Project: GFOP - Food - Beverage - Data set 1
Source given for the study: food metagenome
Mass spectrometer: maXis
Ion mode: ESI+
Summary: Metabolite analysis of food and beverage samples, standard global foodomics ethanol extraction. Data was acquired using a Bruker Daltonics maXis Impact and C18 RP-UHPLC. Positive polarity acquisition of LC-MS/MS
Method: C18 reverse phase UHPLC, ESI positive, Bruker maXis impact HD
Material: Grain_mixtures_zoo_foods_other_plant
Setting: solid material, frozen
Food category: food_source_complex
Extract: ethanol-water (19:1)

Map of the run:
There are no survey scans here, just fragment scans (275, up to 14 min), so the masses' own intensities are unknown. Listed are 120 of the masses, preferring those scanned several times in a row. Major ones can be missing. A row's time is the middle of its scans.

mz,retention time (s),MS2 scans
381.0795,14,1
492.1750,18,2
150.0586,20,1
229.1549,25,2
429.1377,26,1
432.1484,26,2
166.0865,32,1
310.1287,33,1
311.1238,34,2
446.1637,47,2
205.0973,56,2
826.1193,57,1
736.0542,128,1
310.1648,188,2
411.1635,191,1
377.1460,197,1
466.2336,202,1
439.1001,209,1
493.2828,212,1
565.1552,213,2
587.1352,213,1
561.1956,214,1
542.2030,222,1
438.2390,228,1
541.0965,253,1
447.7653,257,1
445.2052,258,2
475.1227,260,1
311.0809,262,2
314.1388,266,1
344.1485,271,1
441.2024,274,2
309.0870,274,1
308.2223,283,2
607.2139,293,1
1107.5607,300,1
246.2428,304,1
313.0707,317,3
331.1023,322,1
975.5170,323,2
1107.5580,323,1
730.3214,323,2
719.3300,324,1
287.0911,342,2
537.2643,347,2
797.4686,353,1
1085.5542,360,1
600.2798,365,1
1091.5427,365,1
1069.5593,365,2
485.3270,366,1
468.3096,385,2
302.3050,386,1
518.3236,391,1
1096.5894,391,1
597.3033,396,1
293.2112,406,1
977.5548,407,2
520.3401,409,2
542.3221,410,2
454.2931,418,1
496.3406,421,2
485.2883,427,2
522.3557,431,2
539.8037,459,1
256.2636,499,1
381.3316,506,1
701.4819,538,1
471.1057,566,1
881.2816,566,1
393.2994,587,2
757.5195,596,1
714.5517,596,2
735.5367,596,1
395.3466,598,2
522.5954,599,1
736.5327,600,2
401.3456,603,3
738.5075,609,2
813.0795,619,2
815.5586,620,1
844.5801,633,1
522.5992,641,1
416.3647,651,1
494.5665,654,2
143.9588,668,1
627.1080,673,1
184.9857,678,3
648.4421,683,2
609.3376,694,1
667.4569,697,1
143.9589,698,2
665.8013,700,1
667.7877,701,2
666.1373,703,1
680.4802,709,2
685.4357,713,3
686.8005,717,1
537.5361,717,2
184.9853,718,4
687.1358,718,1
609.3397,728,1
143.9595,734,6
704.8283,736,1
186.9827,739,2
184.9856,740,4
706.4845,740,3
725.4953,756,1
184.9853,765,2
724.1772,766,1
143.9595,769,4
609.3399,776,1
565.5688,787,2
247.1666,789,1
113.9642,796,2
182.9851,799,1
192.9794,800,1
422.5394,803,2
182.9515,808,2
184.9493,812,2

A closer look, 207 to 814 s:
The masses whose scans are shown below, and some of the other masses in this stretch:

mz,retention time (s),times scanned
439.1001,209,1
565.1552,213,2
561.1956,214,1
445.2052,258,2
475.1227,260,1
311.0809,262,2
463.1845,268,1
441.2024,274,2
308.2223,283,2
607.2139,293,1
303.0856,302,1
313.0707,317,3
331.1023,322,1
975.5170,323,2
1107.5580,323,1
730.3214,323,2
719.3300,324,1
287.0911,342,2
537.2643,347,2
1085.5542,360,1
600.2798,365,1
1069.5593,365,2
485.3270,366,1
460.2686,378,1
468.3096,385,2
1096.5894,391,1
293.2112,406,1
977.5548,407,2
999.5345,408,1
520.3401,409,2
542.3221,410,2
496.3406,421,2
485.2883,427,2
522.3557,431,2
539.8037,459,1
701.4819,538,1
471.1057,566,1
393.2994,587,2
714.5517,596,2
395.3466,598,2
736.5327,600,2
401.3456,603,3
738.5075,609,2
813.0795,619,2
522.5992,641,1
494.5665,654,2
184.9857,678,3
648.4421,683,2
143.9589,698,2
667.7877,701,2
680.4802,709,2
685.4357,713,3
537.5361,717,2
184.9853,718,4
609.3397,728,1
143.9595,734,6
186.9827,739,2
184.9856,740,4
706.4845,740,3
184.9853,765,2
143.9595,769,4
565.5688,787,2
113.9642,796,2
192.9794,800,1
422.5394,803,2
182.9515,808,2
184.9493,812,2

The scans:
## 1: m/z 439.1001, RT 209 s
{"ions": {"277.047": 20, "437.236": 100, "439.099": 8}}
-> Composition C21H20NaO9+; not identified further. Some main peaks are unassigned, so the spectrum may be mixed.

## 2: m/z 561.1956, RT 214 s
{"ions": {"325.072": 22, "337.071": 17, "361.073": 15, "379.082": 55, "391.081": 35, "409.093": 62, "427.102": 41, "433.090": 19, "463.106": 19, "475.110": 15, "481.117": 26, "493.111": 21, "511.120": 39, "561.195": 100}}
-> Composition C26H34NaO12+; not identified further. A better scan would help confirm this.

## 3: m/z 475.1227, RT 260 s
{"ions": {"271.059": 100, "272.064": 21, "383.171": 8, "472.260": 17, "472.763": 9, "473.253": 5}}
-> [M+H]+ of C23H22O11; a weak lead is Apigenin 7-O-(6''-O-acetylglucoside), CC(=O)OCC1OC(Oc2cc(O)c3c(=O)cc(-c4ccc(O)cc4)oc3c2)C(O)C(O)C1O or something close to it. Confidence 0.61.
Peak formulas, by exact mass:
  271.059 C15H11O5+

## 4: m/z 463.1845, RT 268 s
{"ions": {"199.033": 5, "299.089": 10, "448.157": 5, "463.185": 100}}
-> Tentatively Diferuloyl putrescine, COc1cc(C=CC(=O)NCCCCNC(=O)C=Cc2ccc(O)c(OC)c2)ccc1O (C24H28N2O6, [M+Na]+). Confidence 0.69. Likely class: Cinnamic acids and derivatives. Another ion of the same compound would help confirm this.
Peak formulas, by exact mass:
  199.033 C5H8N2NaO5+
  299.089 C15H16NaO5+
  463.185 C24H28N2NaO6+ (precursor)

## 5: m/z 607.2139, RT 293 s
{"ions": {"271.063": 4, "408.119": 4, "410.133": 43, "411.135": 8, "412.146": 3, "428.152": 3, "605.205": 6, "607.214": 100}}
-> Ion C31H36NaO11+, likely [M+Na]+ of C31H36O11; structure open. A better scan would help confirm this. Confidence 0.85.
Candidates for C31H36O11 [M+Na]+, with the chance of each:
  0.20 buddlenol B, COc1cc(C(O)C(CO)Oc2c(OC)cc(C3Oc4c(OC)cc(C=CCO)cc4C3CO)cc2OC)ccc1O
  0.19 Hedyotol C, COc1cc(C(O)C(CO)Oc2c(OC)cc(C3OCC4C(c5ccc(O)c(OC)c5)OCC34)cc2OC)ccc1O
  0.61 none of these
Peak formulas, by exact mass:
  410.133 C21H23NaO7+•
  607.214 C31H36NaO11+ (precursor)

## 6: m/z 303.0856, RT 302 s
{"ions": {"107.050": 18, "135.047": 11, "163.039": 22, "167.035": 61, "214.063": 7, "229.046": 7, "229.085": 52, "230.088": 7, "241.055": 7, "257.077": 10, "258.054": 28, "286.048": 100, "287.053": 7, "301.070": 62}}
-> Tentative composition C16H15O6+.

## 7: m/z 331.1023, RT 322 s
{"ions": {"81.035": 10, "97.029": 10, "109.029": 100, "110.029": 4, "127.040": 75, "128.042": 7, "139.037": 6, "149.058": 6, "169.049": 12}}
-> Neutral losses: C6H10O5 to 169.049. Fragments with one fitting formula: 109.029 C6H5O2+, 97.029 C5H5O2+.

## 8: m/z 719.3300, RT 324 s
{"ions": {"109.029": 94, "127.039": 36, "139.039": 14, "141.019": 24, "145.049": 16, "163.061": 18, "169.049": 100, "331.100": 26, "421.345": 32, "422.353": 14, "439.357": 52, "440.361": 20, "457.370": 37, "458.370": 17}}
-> Fragments with one fitting formula: 139.039 C7H7O3+, 127.039 C6H7O3+, 109.029 C6H5O2+.

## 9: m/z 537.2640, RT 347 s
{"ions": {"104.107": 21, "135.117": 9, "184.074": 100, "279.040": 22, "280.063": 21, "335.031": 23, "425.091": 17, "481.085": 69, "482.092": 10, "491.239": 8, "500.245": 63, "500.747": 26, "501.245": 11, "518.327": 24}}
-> Fragments with one fitting formula: 135.117 C10H15+, 104.107 C5H14NO+. Commonly read as 104.107 (choline), though other structures fit.

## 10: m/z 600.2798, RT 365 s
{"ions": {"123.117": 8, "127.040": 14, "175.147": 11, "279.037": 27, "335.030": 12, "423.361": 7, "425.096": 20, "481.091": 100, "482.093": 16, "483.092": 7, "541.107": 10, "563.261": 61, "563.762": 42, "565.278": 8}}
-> Fragments with one fitting formula: 127.040 C6H7O3+, 123.117 C9H15+.

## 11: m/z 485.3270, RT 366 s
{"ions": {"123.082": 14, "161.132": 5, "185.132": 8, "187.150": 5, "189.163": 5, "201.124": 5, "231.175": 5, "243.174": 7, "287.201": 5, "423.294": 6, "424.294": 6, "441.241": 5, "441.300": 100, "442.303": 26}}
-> Composition C30H45O5+; not identified further. A better scan would help confirm this. Confidence 0.92.
Peak formulas, by exact mass:
  161.132 C12H17+
  185.132 C14H17+
  189.163 C14H21+
  231.175 C16H23O+
  243.174 C17H23O+
  287.201 C19H27O2+
  441.300 C28H41O4+ loss of C2H4O

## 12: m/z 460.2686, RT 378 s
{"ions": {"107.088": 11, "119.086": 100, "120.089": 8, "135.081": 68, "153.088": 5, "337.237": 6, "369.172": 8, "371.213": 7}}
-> Fragments with one fitting formula: 135.081 C9H11O+, 119.086 C9H11+.

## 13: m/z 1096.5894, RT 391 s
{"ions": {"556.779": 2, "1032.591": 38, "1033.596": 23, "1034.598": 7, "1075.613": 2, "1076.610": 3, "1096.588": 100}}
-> [M+Na]+ of C56H83N9O10S; a weak lead is CCC(C)C1N=C(O)C(CC(C)C)N=C(O)C(CC[S+](C)[O-])N=C(O)C(C(C)CC)N=C(O)C(C(C)C)N=C(O)C(Cc2ccccc2)N=C(O)C(Cc2ccccc2)N=C(O)C2CCCN2C(=O)C2CCCN2C1=O or something close to it. Confidence 0.51. Likely class: Carboxylic acids and derivatives.
Candidates for C56H83N9O10S [M+Na]+, with the chance of each:
  0.26 CCC(C)C1N=C(O)C(CC(C)C)N=C(O)C(CC[S+](C)[O-])N=C(O)C(C(C)CC)N=C(O)C(C(C)C)N=C(O)C(Cc2ccccc2)N=C(O)C(Cc2ccccc2)N=C(O)C2CCCN2C(=O)C2CCCN2C1=O
  0.14 Cyclolinopeptide C, CCC(C)C1NC(=O)C(CC[S+](C)[O-])NC(=O)C(C(C)CC)NC(=O)C(C(C)C)NC(=O)C(Cc2ccccc2)NC(=O)C(Cc2ccccc2)NC(=O)C2CCCN2C(=O)C2CCCN2C(=O)C(C(C)CC)NC1=O
  0.60 none of these

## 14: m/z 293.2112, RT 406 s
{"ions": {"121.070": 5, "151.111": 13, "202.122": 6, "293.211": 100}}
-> Composition C18H29O3+; not identified further. A better scan would help confirm this.

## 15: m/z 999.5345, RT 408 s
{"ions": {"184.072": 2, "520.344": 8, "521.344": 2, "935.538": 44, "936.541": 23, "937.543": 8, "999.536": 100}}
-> Tentative composition C51H76N8NaO9S+. Confidence 0.54.
Candidates for C51H76N8O9S [M+Na]+, with the chance of each:
  0.11 CCC(C)C1N=C(O)C(Cc2ccccc2)N=C(O)C(CC(C)C)N=C(O)C2CCCN2C(=O)C(Cc2ccccc2)N=C(O)C(C(C)C)N=C(O)C(CC(C)C)N=C(O)C(CC[S+](C)[O-])N=C1O
  0.89 none of these

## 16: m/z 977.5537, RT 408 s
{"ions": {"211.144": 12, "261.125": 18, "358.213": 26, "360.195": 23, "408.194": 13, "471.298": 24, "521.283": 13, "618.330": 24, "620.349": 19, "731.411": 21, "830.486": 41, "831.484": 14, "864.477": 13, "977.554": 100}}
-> [M+H]+ of C51H76N8O9S; a weak lead is Cyclolinopeptide E, CCC(C)C1NC(=O)C(Cc2ccccc2)NC(=O)C(C(C)CC)NC(=O)C2CCCN2C(=O)C(Cc2ccccc2)NC(=O)C(C(C)C)NC(=O)C(C(C)CC)NC(=O)C(CC[S+](C)[O-])NC1=O or something close to it. Confidence 0.52. Likely class: Carboxylic acids and derivatives.
Peak formulas, by exact mass:
  211.144 C11H19N2O2+
  864.477 C50H66N5O6S+
  977.554 C51H77N8O9S+ (precursor)

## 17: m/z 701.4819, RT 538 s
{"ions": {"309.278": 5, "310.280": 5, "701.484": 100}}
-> Tentative composition C36H70NaO11+. Another ion of the same compound would help confirm this.

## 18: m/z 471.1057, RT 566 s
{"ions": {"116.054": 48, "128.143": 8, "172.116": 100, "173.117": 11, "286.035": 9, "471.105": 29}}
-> Reads as aluminium adduct ion (AlC17H25O12Na+). Confidence 0.61.

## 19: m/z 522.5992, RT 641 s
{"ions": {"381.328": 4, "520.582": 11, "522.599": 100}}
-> Tentative composition C36H76N+.

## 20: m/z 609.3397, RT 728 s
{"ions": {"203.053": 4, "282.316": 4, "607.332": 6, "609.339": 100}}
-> Tentative composition C34H50NaO8+.

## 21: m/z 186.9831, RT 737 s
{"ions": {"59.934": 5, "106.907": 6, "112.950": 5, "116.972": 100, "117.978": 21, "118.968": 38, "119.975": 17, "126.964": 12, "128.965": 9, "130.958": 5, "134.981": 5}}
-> Reads as inorganic or metal-containing ion. Confidence 0.80.

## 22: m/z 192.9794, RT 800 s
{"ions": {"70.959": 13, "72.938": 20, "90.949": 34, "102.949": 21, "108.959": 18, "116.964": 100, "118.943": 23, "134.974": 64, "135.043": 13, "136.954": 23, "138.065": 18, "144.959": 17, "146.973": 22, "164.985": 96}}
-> Reads as inorganic or metal-containing ion. Confidence 0.80.

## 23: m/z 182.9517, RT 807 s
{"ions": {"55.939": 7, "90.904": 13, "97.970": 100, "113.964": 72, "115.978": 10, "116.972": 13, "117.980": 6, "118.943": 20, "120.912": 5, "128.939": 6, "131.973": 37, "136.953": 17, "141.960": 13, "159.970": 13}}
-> Reads as inorganic or metal-containing ion. Confidence 0.80.

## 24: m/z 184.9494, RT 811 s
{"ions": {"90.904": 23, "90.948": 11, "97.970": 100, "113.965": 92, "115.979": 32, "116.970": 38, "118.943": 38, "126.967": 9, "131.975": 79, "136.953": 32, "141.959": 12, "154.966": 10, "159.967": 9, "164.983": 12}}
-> Reads as inorganic or metal-containing ion. Confidence 0.80.

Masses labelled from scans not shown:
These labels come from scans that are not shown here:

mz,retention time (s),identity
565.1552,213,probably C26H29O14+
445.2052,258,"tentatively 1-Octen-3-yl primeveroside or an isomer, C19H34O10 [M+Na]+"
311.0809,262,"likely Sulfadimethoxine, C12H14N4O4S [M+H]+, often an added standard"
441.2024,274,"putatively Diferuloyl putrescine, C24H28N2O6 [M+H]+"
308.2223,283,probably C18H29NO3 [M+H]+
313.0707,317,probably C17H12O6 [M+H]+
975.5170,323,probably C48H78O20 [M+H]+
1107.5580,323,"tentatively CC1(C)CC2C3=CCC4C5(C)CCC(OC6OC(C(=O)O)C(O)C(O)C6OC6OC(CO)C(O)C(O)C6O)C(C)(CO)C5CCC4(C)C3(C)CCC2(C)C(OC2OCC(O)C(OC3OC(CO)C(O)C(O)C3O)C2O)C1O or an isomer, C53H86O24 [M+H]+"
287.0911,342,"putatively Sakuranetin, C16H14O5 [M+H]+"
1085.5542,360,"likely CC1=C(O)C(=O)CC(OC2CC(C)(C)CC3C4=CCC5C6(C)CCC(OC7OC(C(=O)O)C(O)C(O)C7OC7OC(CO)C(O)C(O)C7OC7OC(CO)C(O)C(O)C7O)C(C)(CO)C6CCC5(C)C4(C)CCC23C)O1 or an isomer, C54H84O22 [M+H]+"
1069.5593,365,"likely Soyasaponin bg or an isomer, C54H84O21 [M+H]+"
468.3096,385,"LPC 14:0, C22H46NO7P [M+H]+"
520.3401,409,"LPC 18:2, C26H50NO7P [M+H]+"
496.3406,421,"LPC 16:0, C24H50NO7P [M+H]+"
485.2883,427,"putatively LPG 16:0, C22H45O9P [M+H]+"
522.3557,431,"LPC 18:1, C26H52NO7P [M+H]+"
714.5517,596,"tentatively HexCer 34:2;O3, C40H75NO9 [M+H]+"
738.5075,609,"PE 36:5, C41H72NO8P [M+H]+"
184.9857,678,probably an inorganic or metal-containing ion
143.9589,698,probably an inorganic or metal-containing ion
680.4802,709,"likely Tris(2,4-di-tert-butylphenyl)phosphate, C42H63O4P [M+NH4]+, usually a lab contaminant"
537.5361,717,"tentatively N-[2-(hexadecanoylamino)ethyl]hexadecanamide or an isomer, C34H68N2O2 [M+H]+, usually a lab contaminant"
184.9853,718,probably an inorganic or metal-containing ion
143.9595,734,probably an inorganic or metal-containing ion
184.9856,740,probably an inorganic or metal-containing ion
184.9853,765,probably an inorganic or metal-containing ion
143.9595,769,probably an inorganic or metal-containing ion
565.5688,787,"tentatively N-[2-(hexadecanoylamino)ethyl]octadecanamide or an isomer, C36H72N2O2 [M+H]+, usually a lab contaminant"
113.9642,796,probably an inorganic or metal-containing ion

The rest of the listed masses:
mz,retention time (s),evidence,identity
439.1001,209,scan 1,probably C21H20NaO9+ (the spectrum may be mixed)
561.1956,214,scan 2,probably C26H34NaO12+
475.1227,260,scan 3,"tentatively Apigenin 7-O-(6''-O-acetylglucoside) or an isomer, C23H22O11 [M+H]+"
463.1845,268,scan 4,"tentatively Diferuloyl putrescine, C24H28N2O6 [M+Na]+"
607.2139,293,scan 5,probably C31H36O11 [M+Na]+
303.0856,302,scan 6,tentatively C16H15O6+
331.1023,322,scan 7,unknown
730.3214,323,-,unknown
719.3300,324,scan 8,unknown
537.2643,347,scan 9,unknown
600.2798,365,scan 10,unknown
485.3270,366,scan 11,probably C30H45O5+
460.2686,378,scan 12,unknown
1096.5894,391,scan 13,"tentatively CCC(C)C1N=C(O)C(CC(C)C)N=C(O)C(CC[S+](C)[O-])N=C(O)C(C(C)CC)N=C(O)C(C(C)C)N=C(O)C(Cc2ccccc2)N=C(O)C(Cc2ccccc2)N=C(O)C2CCCN2C(=O)C2CCCN2C1=O or an isomer, C56H83N9O10S [M+Na]+"
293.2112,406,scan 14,probably C18H29O3+
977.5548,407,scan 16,"tentatively Cyclolinopeptide E or an isomer, C51H76N8O9S [M+H]+"
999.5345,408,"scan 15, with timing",probably [M+Na]+ of the molecule that gives 977.5548 (tentatively Cyclolinopeptide E or an isomer)
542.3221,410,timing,probably [M+Na]+ of the molecule that gives 520.3401 (LPC 18:2)
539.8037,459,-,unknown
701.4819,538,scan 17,tentatively C36H70NaO11+
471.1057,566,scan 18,probably an aluminium adduct ion
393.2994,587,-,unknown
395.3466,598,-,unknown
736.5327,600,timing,probably [M+Na]+ of the molecule that gives 714.5517 (tentatively HexCer 34:2;O3)
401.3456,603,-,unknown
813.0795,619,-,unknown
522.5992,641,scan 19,tentatively C36H76N+
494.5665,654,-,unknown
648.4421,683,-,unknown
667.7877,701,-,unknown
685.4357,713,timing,"probably [M+Na]+ of the molecule that gives 680.4802 (likely Tris(2,4-di-tert-butylphenyl)phosphate), usually a lab contaminant"
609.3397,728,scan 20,tentatively C34H50NaO8+
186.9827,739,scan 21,probably an inorganic or metal-containing ion
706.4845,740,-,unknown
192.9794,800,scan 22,probably an inorganic or metal-containing ion
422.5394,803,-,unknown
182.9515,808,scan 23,probably an inorganic or metal-containing ion
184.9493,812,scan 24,probably an inorganic or metal-containing ion

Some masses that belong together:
- At 407 s, 2 masses probably come from one molecule, tentatively Cyclolinopeptide E or an isomer (C51H76N8O9S): 977.5548 [M+H]+ and 999.5345 [M+Na]+.
- At 409 s, 2 masses probably come from one molecule, LPC 18:2 (C26H50NO7P): 520.3401 [M+H]+ and 542.3221 [M+Na]+.
- At 596 s, 2 masses probably come from one molecule, tentatively HexCer 34:2;O3 (C40H75NO9): 714.5517 [M+H]+ and 736.5327 [M+Na]+.
- At 709 s, 2 masses probably come from one molecule, likely Tris(2,4-di-tert-butylphenyl)phosphate (C42H63O4P), usually a lab contaminant: 680.4802 [M+NH4]+ and 685.4357 [M+Na]+.